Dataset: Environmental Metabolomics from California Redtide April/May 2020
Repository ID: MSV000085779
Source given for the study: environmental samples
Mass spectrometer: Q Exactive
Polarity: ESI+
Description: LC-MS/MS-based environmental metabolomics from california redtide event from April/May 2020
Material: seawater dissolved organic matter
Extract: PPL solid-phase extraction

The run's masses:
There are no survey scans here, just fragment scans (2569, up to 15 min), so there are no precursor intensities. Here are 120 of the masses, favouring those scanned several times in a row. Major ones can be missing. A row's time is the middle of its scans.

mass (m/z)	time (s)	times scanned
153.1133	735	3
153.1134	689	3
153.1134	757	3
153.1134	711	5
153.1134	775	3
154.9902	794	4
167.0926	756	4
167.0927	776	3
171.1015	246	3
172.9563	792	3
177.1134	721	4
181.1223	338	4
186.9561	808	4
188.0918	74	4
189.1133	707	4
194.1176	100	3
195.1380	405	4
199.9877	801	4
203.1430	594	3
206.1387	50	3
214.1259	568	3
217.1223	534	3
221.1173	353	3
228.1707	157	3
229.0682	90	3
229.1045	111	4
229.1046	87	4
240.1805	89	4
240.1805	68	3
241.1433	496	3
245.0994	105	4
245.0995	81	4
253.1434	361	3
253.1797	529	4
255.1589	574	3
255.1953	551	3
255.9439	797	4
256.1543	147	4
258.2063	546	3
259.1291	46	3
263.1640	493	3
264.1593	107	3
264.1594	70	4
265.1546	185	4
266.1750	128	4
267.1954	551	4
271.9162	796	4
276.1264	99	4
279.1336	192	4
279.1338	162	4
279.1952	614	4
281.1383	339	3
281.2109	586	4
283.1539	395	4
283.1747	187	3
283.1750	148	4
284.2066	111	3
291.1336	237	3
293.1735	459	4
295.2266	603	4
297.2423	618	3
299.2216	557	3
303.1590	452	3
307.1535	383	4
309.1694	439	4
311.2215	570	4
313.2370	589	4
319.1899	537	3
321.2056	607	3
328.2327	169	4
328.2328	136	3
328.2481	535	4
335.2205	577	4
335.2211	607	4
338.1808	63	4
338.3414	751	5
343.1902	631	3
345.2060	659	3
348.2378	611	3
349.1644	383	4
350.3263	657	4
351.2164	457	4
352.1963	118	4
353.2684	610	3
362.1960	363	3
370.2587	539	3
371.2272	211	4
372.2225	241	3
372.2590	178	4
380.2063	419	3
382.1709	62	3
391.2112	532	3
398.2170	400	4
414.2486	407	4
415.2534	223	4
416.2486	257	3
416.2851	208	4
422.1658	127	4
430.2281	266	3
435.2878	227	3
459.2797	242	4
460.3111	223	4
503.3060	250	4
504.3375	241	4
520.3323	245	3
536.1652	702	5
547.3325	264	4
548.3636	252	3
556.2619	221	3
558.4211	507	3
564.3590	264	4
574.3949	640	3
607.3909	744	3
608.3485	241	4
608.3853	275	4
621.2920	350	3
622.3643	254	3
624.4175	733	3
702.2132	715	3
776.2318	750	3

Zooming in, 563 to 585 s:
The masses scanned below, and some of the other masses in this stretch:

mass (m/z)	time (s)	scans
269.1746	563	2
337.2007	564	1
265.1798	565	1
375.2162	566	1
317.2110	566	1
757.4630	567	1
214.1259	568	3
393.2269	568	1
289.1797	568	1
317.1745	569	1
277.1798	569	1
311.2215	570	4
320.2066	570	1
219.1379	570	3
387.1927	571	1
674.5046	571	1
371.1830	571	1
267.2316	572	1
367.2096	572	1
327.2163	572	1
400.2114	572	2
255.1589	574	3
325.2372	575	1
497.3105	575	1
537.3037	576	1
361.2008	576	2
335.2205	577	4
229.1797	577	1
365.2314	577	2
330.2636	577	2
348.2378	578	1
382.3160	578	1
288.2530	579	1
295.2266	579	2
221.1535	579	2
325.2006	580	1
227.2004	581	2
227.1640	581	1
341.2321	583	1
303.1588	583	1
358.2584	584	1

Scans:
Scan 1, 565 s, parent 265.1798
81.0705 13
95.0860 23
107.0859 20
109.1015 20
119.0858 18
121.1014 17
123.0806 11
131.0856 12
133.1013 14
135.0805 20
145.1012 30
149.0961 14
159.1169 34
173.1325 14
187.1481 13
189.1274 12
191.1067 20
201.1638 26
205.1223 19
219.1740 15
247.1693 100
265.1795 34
C16H25O3+; most likely C16H24O3 as [M+H]+. No structure assigned.
Annotated peaks: 265.1795 C16H25O3+ precursor; 247.1693 C16H23O2+ (loss of H2O); 205.1223 C13H17O2+ (loss of C3H8O); 201.1638 C15H21+ (loss of CH2O2 + H2O); 191.1067 C12H15O2+ (loss of C4H10O); 189.1274 C13H17O+ (loss of C3H8O2); 187.1481 C14H19+ (loss of C2H6O3); 173.1325 C13H17+ (loss of C3H8O3); 159.1169 C12H15+ (loss of C4H10O3); 149.0961 C10H13O+ (loss of C6H12O2); 131.0856 C10H11+ (loss of C6H14O3); 119.0858 C9H11+ (loss of C7H14O3); 109.1015 C8H13+ (loss of C8H12O3); 107.0859 C8H11+ (loss of C8H14O3); 95.0860 C7H11+ (loss of C9H14O3); 81.0705 C6H9+ (loss of C10H16O3)

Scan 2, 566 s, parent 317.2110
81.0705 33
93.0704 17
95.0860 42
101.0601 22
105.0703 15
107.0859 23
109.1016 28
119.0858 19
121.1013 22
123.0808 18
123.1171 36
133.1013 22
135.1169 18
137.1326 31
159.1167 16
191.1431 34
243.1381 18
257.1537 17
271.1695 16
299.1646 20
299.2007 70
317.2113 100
C20H29O3+; most likely C20H28O3 as [M+H]+. No structure assigned.
Candidates for C20H28O3 [M+H]+, with the chance of each: hydroxyretinoate, CC(C=CC1=C(C)C(O)CCC1(C)C)=CC=CC(C)=CC(=O)O, p=0.06; CC(C=CC=C(C)C1=CC2C(C)(C)CCCC2(C)O1)=CC(=O)O, p=0.04; something else, p=0.90
Annotated peaks: 317.2113 C20H29O3+ precursor; 299.2007 C20H27O2+ (loss of H2O); 271.1695 C18H23O2+ (loss of C2H6O); 257.1537 C17H21O2+ (loss of C3H8O); 243.1381 C16H19O2+ (loss of C4H10O); 191.1431 C13H19O+ (loss of C7H10O2); 159.1167 C12H15+ (loss of C8H14O3); 137.1326 C10H17+ (loss of C10H12O3); 135.1169 C10H15+ (loss of C10H14O3); 123.1171 C9H15+ (loss of C11H14O3); 119.0858 C9H11+ (loss of C11H18O3); 109.1016 C8H13+; 107.0859 C8H11+; 105.0703 C8H9+; 101.0601 C5H9O2+; 95.0860 C7H11+; 93.0704 C7H9+; 81.0705 C6H9+

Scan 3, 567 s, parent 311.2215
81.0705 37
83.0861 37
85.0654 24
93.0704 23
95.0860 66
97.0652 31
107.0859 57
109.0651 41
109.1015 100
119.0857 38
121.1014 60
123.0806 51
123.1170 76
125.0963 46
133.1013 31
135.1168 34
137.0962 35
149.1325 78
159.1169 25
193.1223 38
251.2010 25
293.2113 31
Ion formula C18H31O4+; adduct and structure open.
Annotated peaks: 293.2113 C18H29O3+ (loss of H2O); 251.2010 C16H27O2+ (loss of C2H4O2); 193.1223 C12H17O2+ (loss of C6H14O2); 159.1169 C12H15+; 149.1325 C11H17+ (loss of C7H14O4); 137.0962 C9H13O+ (loss of C9H18O3); 135.1168 C10H15+ (loss of C8H16O4); 125.0963 C8H13O+ (loss of C10H18O3); 123.1170 C9H15+ (loss of C9H16O4); 119.0857 C9H11+ (loss of C9H20O4); 109.1015 C8H13+; 109.0651 C7H9O+; 107.0859 C8H11+; 97.0652 C6H9O+; 95.0860 C7H11+; 93.0704 C7H9+; 85.0654 C5H9O+; 83.0861 C6H11+; 81.0705 C6H9+

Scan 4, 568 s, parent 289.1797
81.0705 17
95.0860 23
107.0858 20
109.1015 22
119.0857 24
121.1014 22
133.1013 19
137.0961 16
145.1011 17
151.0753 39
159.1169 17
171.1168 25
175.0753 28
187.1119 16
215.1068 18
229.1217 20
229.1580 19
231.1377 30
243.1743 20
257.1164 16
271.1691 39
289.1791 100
Ion formula C18H25O3+; adduct and structure open. Likely class: Prenol lipids.
Annotated peaks: 289.1791 C18H25O3+ precursor; 243.1743 C17H23O+ (loss of CH2O2); 215.1068 C14H15O2+ (loss of C4H10O); 187.1119 C13H15O+ (loss of C5H10O2); 175.0753 C11H11O2+ (loss of C7H14O); 171.1168 C13H15+ (loss of C5H10O3); 159.1169 C12H15+ (loss of C6H10O3); 151.0753 C9H11O2+ (loss of C9H14O); 137.0961 C9H13O+ (loss of C9H12O2); 119.0857 C9H11+ (loss of C9H14O3); 109.1015 C8H13+ (loss of C10H12O3); 107.0858 C8H11+ (loss of C10H14O3); 95.0860 C7H11+ (loss of C11H14O3); 81.0705 C6H9+

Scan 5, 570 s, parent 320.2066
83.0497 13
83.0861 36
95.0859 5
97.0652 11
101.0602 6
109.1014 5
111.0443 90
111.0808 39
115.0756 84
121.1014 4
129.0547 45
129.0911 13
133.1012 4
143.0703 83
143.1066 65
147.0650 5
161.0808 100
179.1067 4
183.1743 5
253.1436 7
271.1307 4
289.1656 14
C15H30NO6+; most likely C15H26O6 as [M+NH4]+. No structure assigned.
Annotated peaks: 289.1656 C14H25O6+ (loss of CH5N); 253.1436 C14H21O4+; 183.1743 C12H23O+ (loss of C3H7NO5); 161.0808 C7H13O4+ (loss of C8H17NO2); 147.0650 C6H11O4+ (loss of C9H19NO2); 143.1066 C8H15O2+ (loss of C7H15NO4); 143.0703 C7H11O3+ (loss of C8H19NO3); 129.0911 C7H13O2+ (loss of C8H17NO4); 129.0547 C6H9O3+ (loss of C9H21NO3); 115.0756 C6H11O2+; 111.0808 C7H11O+; 111.0443 C6H7O2+; 109.1014 C8H13+; 101.0602 C5H9O2+; 97.0652 C6H9O+; 95.0859 C7H11+; 83.0861 C6H11+; 83.0497 C5H7O+

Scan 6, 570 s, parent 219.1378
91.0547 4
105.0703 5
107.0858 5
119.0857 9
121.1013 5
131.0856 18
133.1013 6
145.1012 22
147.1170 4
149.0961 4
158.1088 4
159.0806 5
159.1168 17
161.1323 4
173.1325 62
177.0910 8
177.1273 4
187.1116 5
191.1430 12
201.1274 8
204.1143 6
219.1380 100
Ion formula C14H19O2+; adduct and structure open.
Annotated peaks: 219.1380 C14H19O2+ precursor; 201.1274 C14H17O+ (loss of H2O); 191.1430 C13H19O+ (loss of CO); 187.1116 C13H15O+ (loss of CH4O); 177.1273 C12H17O+ (loss of C2H2O); 177.0910 C11H13O2+ (loss of C3H6); 173.1325 C13H17+ (loss of CH2O2); 161.1323 C12H17+ (loss of C2H2O2); 159.1168 C12H15+ (loss of C2H4O2); 159.0806 C11H11O+ (loss of C3H8O); 149.0961 C10H13O+ (loss of C4H6O); 147.1170 C11H15+ (loss of C3H4O2); 131.0856 C10H11+ (loss of C4H8O2); 119.0857 C9H11+ (loss of C5H8O2); 107.0858 C8H11+ (loss of C6H8O2); 105.0703 C8H9+ (loss of C6H10O2); 91.0547 C7H7+ (loss of C7H12O2)

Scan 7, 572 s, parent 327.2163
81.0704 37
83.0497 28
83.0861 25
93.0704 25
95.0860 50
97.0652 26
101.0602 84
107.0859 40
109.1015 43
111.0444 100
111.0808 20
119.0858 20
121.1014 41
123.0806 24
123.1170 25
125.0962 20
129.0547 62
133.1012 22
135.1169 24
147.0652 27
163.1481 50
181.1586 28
Tentative composition C18H31O5+.
Annotated peaks: 181.1586 C12H21O+ (loss of C6H10O4); 163.1481 C12H19+ (loss of C6H12O5); 147.0652 C6H11O4+ (loss of C12H20O); 135.1169 C10H15+ (loss of C8H16O5); 129.0547 C6H9O3+ (loss of C12H22O2); 125.0962 C8H13O+; 123.1170 C9H15+; 119.0858 C9H11+; 111.0808 C7H11O+; 111.0444 C6H7O2+; 109.1015 C8H13+; 107.0859 C8H11+; 101.0602 C5H9O2+; 97.0652 C6H9O+; 95.0860 C7H11+; 93.0704 C7H9+; 83.0861 C6H11+; 83.0497 C5H7O+; 81.0704 C6H9+

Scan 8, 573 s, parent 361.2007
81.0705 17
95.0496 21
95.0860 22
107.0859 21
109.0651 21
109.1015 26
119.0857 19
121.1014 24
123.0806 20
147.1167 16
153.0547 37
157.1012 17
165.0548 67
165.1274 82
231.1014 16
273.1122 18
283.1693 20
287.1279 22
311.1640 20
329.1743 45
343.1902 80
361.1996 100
By mass alone: 157.1012 C12H13+, 153.0547 C8H9O3+, 119.0857 C9H11+, 109.1015 C8H13+, 109.0651 C7H9O+, 107.0859 C8H11+, 95.0860 C7H11+, 95.0496 C6H7O+, 81.0705 C6H9+. No confident formula. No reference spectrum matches.

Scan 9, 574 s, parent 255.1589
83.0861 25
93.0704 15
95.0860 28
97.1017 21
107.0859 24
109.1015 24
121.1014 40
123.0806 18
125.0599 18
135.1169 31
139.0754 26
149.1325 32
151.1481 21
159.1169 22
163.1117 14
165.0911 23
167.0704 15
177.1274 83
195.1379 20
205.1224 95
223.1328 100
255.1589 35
C14H23O4+; most likely C14H22O4 as [M+H]+. No structure assigned.
Annotated peaks: 255.1589 C14H23O4+ precursor; 223.1328 C13H19O3+ (loss of CH4O); 205.1224 C13H17O2+; 195.1379 C12H19O2+ (loss of C2H4O2); 177.1274 C12H17O+ (loss of C2H6O3); 167.0704 C9H11O3+ (loss of C5H12O); 165.0911 C10H13O2+ (loss of C4H10O2); 163.1117 C11H15O+ (loss of C3H8O3); 159.1169 C12H15+; 151.1481 C11H19+ (loss of C3H4O4); 149.1325 C11H17+ (loss of C3H6O4); 139.0754 C8H11O2+ (loss of C6H12O2); 135.1169 C10H15+ (loss of C4H8O4); 125.0599 C7H9O2+ (loss of C7H14O2); 109.1015 C8H13+ (loss of C6H10O4); 107.0859 C8H11+ (loss of C6H12O4); 97.1017 C7H13+ (loss of C7H10O4); 95.0860 C7H11+ (loss of C7H12O4); 93.0704 C7H9+ (loss of C7H14O4); 83.0861 C6H11+ (loss of C8H12O4)

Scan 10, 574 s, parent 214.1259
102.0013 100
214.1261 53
Octhilinone, CCCCCCCCn1sccc1=O; C11H19NOS, [M+H]+. No standard was run.
Candidates for C11H19NOS [M+H]+, with the chance of each: Octhilinone, CCCCCCCCn1sccc1=O, p=0.94; something else, p=0.06
Annotated peaks: 214.1261 C11H20NOS+ precursor; 102.0013 C3H4NOS+ (loss of C8H16)

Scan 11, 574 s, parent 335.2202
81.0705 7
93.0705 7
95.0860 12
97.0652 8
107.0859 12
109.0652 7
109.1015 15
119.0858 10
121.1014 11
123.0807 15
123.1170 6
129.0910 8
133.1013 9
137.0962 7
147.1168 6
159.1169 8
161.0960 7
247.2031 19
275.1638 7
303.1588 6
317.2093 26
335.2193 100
C18H32NaO4+; most likely C18H32O4 as [M+Na]+. No structure assigned.
Annotated peaks: 335.2193 C18H32NaO4+ precursor; 317.2093 C18H30NaO3+ (loss of H2O); 247.2031 C15H28NaO+ (loss of C3H4O3); 161.0960 C11H13O+; 159.1169 C12H15+; 147.1168 C11H15+; 137.0962 C9H13O+ (loss of C9H19NaO3); 129.0910 C7H13O2+; 123.1170 C9H15+; 119.0858 C9H11+; 109.1015 C8H13+; 109.0652 C7H9O+; 107.0859 C8H11+; 97.0652 C6H9O+; 95.0860 C7H11+; 93.0705 C7H9+; 81.0705 C6H9+

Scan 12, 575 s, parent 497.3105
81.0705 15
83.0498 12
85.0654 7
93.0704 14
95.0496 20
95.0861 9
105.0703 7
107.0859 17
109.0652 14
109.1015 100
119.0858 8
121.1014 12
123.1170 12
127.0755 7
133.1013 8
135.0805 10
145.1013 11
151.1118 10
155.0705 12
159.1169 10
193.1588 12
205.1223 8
Ion formula C27H45O8+; adduct and structure open.
Annotated peaks: 205.1223 C13H17O2+; 193.1588 C13H21O+; 159.1169 C12H15+; 155.0705 C8H11O3+; 151.1118 C10H15O+; 127.0755 C7H11O2+; 123.1170 C9H15+; 119.0858 C9H11+; 109.1015 C8H13+; 109.0652 C7H9O+; 107.0859 C8H11+; 105.0703 C8H9+; 95.0861 C7H11+; 95.0496 C6H7O+; 93.0704 C7H9+; 85.0654 C5H9O+; 83.0498 C5H7O+; 81.0705 C6H9+

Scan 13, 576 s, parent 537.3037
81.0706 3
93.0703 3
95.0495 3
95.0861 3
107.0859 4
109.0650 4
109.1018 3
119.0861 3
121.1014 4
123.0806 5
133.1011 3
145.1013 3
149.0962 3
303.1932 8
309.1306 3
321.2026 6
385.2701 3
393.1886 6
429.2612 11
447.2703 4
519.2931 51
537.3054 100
C27H46NaO9+; most likely C27H46O9 as [M+Na]+. No structure assigned.
Annotated peaks: 537.3054 C27H46NaO9+ precursor; 519.2931 C27H44NaO8+ (loss of H2O); 393.1886 C19H30NaO7+ (loss of C8H16O2); 303.1932 C17H28NaO3+; 149.0962 C10H13O+; 119.0861 C9H11+; 109.1018 C8H13+; 109.0650 C7H9O+; 107.0859 C8H11+; 95.0861 C7H11+; 95.0495 C6H7O+; 93.0703 C7H9+; 81.0706 C6H9+

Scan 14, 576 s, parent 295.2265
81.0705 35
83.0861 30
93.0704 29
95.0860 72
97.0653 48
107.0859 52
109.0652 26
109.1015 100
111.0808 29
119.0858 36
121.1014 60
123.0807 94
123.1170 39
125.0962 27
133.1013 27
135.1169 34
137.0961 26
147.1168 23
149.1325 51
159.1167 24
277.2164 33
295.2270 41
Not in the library, but it fragments like FA 18:4 offset by +18.0106 = +H2O. (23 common, 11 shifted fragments) That gives C18H31O3+. The scaffold is a hypothesis.
Annotated peaks: 295.2270 C18H31O3+ precursor; 277.2164 C18H29O2+ (loss of H2O); 159.1167 C12H15+; 149.1325 C11H17+ (loss of C7H14O3); 147.1168 C11H15+ (loss of C7H16O3); 137.0961 C9H13O+ (loss of C9H18O2); 135.1169 C10H15+ (loss of C8H16O3); 125.0962 C8H13O+ (loss of C10H18O2); 123.1170 C9H15+ (loss of C9H16O3); 119.0858 C9H11+ (loss of C9H20O3); 111.0808 C7H11O+ (loss of C11H20O2); 109.1015 C8H13+ (loss of C10H18O3); 109.0652 C7H9O+ (loss of C11H22O2); 107.0859 C8H11+ (loss of C10H20O3); 97.0653 C6H9O+ (loss of C12H22O2); 95.0860 C7H11+; 93.0704 C7H9+; 83.0861 C6H11+; 81.0705 C6H9+

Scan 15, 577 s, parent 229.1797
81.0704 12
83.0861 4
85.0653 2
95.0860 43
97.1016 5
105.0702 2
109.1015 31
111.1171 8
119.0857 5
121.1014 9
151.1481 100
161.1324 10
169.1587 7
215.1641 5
C13H25O3+; most likely C13H24O3 as [M+H]+. No structure assigned.
Annotated peaks: 215.1641 C12H23O3+ (loss of CH2); 169.1587 C11H21O+ (loss of C2H4O2); 161.1324 C12H17+; 151.1481 C11H19+ (loss of C2H6O3); 119.0857 C9H11+; 111.1171 C8H15+ (loss of C5H10O3); 109.1015 C8H13+ (loss of C5H12O3); 97.1016 C7H13+ (loss of C6H12O3); 95.0860 C7H11+ (loss of C6H14O3); 83.0861 C6H11+ (loss of C7H14O3); 81.0704 C6H9+ (loss of C7H16O3)

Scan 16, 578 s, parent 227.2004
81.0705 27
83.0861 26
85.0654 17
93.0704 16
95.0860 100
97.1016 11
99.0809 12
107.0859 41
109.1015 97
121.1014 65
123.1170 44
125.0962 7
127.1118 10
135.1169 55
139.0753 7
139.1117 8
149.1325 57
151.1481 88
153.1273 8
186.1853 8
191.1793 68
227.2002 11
C14H27O2+; most likely C14H26O2 as [M+H]+. No structure assigned.
Annotated peaks: 227.2002 C14H27O2+ precursor; 191.1793 C14H23+ (loss of 2 H2O); 153.1273 C10H17O+ (loss of C4H10O); 151.1481 C11H19+ (loss of C3H8O2); 149.1325 C11H17+; 139.1117 C9H15O+ (loss of C5H12O); 127.1118 C8H15O+ (loss of C6H12O); 125.0962 C8H13O+ (loss of C6H14O); 123.1170 C9H15+ (loss of C5H12O2); 109.1015 C8H13+ (loss of C6H14O2); 107.0859 C8H11+; 99.0809 C6H11O+ (loss of C8H16O); 97.1016 C7H13+ (loss of C7H14O2); 95.0860 C7H11+ (loss of C7H16O2); 93.0704 C7H9+; 85.0654 C5H9O+ (loss of C9H18O); 83.0861 C6H11+ (loss of C8H16O2); 81.0705 C6H9+ (loss of C8H18O2)

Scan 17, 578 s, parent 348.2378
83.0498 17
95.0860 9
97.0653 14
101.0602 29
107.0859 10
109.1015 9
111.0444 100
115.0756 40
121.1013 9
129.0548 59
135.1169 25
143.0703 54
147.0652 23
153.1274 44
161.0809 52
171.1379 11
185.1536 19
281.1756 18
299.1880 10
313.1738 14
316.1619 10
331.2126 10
C17H34NO6+; most likely C17H30O6 as [M+NH4]+. No structure assigned.
Annotated peaks: 331.2126 C17H31O6+ (loss of NH3); 281.1756 C16H25O4+; 185.1536 C11H21O2+ (loss of C6H13NO4); 171.1379 C10H19O2+ (loss of C7H15NO4); 161.0809 C7H13O4+ (loss of C10H21NO2); 153.1274 C10H17O+ (loss of C7H17NO5); 147.0652 C6H11O4+; 143.0703 C7H11O3+; 135.1169 C10H15+; 129.0548 C6H9O3+; 115.0756 C6H11O2+; 111.0444 C6H7O2+; 109.1015 C8H13+; 107.0859 C8H11+; 101.0602 C5H9O2+; 97.0653 C6H9O+; 95.0860 C7H11+; 83.0498 C5H7O+

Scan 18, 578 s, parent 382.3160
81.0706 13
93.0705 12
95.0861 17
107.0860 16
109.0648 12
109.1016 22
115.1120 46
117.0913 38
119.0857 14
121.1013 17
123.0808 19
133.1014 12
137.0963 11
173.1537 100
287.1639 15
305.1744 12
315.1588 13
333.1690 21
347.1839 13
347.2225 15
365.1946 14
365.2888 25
C19H44NO6+; most likely C19H40O6 as [M+NH4]+. No structure assigned.
Candidates for C19H40O6 [M+NH4]+, with the chance of each: 5,8,11,14-tetramethyl-4,7,10,13,16-pentaoxaicosan-2-ol, CCCCOCC(C)OCC(C)OCC(C)OCC(C)OCC(C)O, p=0.07; CCCCOC(C)COC(C)COC(C)COC(C)COC(C)CO, p=0.04; something else, p=0.89
Annotated peaks: 173.1537 C10H21O2+; 137.0963 C9H13O+; 119.0857 C9H11+; 117.0913 C6H13O2+; 115.1120 C7H15O+; 109.1016 C8H13+; 109.0648 C7H9O+; 107.0860 C8H11+; 95.0861 C7H11+; 93.0705 C7H9+; 81.0706 C6H9+

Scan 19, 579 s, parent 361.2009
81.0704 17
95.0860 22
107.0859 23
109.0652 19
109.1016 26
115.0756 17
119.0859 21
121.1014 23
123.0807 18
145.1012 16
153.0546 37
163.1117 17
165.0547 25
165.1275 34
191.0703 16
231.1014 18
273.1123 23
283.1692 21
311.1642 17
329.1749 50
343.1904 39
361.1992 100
Losses from the precursor: CH4O to 329.1749. By mass alone: 165.1275 C11H17O+, 153.0546 C8H9O3+, 119.0859 C9H11+, 115.0756 C6H11O2+, 109.1016 C8H13+, 109.0652 C7H9O+, 107.0859 C8H11+, 95.0860 C7H11+, 81.0704 C6H9+. No confident formula. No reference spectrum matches.

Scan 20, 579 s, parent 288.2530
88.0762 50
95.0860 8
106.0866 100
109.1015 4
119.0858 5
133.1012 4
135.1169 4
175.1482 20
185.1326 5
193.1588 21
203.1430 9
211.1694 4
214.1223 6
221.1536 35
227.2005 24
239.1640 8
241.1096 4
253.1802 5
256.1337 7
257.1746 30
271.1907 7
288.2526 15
[M+H]+ of C16H33NO3; a weak lead is Lauryl diethanolamide, CCCCCCCCCCCC(=O)N(CCO)CCO or something close to it. This spectrum alone may not be enough to confirm it.
Annotated peaks: 288.2526 C16H34NO3+ precursor; 227.2005 C14H27O2+ (loss of C2H7NO); 211.1694 C13H23O2+; 193.1588 C13H21O+; 175.1482 C13H19+; 135.1169 C10H15+; 119.0858 C9H11+; 109.1015 C8H13+; 106.0866 C4H12NO2+ (loss of C12H22O); 95.0860 C7H11+; 88.0762 C4H10NO+

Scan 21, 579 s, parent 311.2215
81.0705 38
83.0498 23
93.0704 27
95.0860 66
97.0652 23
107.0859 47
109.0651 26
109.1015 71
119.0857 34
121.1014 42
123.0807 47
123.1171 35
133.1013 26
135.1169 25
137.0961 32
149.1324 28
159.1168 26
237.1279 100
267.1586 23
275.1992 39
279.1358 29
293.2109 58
Ion formula C18H31O4+; adduct and structure open.
Annotated peaks: 159.1168 C12H15+; 149.1324 C11H17+ (loss of C7H14O4); 137.0961 C9H13O+ (loss of C9H18O3); 135.1169 C10H15+ (loss of C8H16O4); 123.1171 C9H15+ (loss of C9H16O4); 119.0857 C9H11+ (loss of C9H20O4); 109.1015 C8H13+; 109.0651 C7H9O+; 107.0859 C8H11+; 97.0652 C6H9O+; 95.0860 C7H11+; 93.0704 C7H9+; 83.0498 C5H7O+; 81.0705 C6H9+

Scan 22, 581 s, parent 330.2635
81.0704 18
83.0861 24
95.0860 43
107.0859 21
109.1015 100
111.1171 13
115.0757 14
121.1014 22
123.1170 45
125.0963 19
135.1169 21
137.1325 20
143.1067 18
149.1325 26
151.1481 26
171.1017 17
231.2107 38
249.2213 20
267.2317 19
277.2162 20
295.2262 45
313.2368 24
C18H36NO4+; most likely C18H32O4 as [M+NH4]+. No structure assigned.
Annotated peaks: 249.2213 C17H29O+; 231.2107 C17H27+; 171.1017 C9H15O3+ (loss of C9H21NO); 151.1481 C11H19+ (loss of C7H17NO4); 149.1325 C11H17+; 143.1067 C8H15O2+ (loss of C10H21NO2); 137.1325 C10H17+ (loss of C8H19NO4); 135.1169 C10H15+; 125.0963 C8H13O+; 123.1170 C9H15+; 115.0757 C6H11O2+; 111.1171 C8H15+; 109.1015 C8H13+; 107.0859 C8H11+; 95.0860 C7H11+; 83.0861 C6H11+; 81.0704 C6H9+

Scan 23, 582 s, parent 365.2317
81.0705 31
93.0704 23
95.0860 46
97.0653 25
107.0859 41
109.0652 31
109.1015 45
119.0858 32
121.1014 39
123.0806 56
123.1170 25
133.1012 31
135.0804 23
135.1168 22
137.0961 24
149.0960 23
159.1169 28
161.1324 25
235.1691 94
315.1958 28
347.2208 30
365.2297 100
By mass alone: 159.1169 C12H15+, 137.0961 C9H13O+, 123.1170 C9H15+, 119.0858 C9H11+, 109.1015 C8H13+, 109.0652 C7H9O+, 107.0859 C8H11+, 97.0653 C6H9O+, 95.0860 C7H11+, 93.0704 C7H9+, 81.0705 C6H9+. No confident formula. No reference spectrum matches.

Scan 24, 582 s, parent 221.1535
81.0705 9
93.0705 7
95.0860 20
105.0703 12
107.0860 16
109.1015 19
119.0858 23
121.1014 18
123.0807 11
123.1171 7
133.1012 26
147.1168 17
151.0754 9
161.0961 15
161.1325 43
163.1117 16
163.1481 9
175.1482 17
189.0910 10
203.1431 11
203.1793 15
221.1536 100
Ion formula C14H21O2+; adduct and structure open.
Annotated peaks: 221.1536 C14H21O2+ precursor; 203.1431 C14H19O+ (loss of H2O); 175.1482 C13H19+ (loss of CH2O2); 163.1481 C12H19+ (loss of C2H2O2); 163.1117 C11H15O+ (loss of C3H6O); 161.1325 C12H17+ (loss of C2H4O2); 161.0961 C11H13O+ (loss of C3H8O); 151.0754 C9H11O2+ (loss of C5H10); 147.1168 C11H15+ (loss of C3H6O2); 123.1171 C9H15+ (loss of C5H6O2); 119.0858 C9H11+ (loss of C5H10O2); 109.1015 C8H13+ (loss of C6H8O2); 107.0860 C8H11+ (loss of C6H10O2); 105.0703 C8H9+ (loss of C6H12O2); 95.0860 C7H11+ (loss of C7H10O2); 93.0705 C7H9+ (loss of C7H12O2); 81.0705 C6H9+ (loss of C8H12O2)

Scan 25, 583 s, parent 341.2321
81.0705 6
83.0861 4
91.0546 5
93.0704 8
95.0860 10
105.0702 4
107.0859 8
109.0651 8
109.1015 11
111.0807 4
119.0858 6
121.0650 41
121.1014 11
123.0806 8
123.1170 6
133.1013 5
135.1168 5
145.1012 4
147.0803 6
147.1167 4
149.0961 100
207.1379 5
Tentative composition C19H33O5+.
Annotated peaks: 207.1379 C13H19O2+ (loss of C6H14O3); 149.0961 C10H13O+ (loss of C9H20O4); 147.1167 C11H15+ (loss of C8H18O5); 147.0803 C10H11O+; 135.1168 C10H15+; 123.1170 C9H15+; 121.0650 C8H9O+; 119.0858 C9H11+; 111.0807 C7H11O+; 109.1015 C8H13+; 109.0651 C7H9O+; 107.0859 C8H11+; 105.0702 C8H9+; 95.0860 C7H11+; 93.0704 C7H9+; 91.0546 C7H7+; 83.0861 C6H11+; 81.0705 C6H9+

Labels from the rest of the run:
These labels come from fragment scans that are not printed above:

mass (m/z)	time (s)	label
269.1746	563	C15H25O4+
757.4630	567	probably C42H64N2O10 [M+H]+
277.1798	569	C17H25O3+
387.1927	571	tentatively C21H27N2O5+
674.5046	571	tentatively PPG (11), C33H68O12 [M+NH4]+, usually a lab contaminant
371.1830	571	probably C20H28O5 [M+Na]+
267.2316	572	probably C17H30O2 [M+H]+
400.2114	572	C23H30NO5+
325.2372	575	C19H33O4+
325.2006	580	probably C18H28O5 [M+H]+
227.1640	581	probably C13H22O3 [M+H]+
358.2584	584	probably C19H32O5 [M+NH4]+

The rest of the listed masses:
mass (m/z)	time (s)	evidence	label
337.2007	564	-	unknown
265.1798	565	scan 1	probably C16H24O3 [M+H]+
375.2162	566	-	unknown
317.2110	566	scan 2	probably C20H28O3 [M+H]+
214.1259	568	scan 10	Octhilinone, C11H19NOS [M+H]+, usually a lab contaminant
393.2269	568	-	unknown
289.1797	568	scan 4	C18H25O3+
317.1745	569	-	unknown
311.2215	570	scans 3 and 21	C18H31O4+
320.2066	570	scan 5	probably C15H26O6 [M+NH4]+
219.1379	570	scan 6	C14H19O2+
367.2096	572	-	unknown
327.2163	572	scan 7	tentatively C18H31O5+
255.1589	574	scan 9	probably C14H22O4 [M+H]+
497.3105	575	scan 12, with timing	probably [M+H-H2O]+ of the molecule that gives 537.3037 (C27H46O9)
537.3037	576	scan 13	probably C27H46O9 [M+Na]+
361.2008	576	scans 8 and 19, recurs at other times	unknown (perhaps background, or a peak's tail)
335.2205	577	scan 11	probably C18H32O4 [M+Na]+
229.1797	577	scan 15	probably C13H24O3 [M+H]+
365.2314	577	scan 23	unknown
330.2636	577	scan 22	probably C18H32O4 [M+NH4]+
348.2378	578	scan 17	probably C17H30O6 [M+NH4]+
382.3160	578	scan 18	probably C19H40O6 [M+NH4]+
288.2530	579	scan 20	tentatively Lauryl diethanolamide or an isomer, C16H33NO3 [M+H]+, usually a lab contaminant
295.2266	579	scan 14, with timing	probably [M+H-H2O]+ of the molecule that gives 330.2636 (C18H32O4)
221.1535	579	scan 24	C14H21O2+
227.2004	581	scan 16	probably C14H26O2 [M+H]+
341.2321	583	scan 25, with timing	probably [M+H]+ of the molecule that gives 358.2584 (C19H32O5)
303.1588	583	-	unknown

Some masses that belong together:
- At 576 s, 2 masses probably come from one molecule, C27H46O9: 537.3037 [M+Na]+ and 497.3105 [M+H-H2O]+.
- At 577 s, 2 masses probably come from one molecule, C18H32O4: 330.2636 [M+NH4]+ and 295.2266 [M+H-H2O]+.
- At 584 s, 2 masses probably come from one molecule, C19H32O5: 358.2584 [M+NH4]+ and 341.2321 [M+H]+.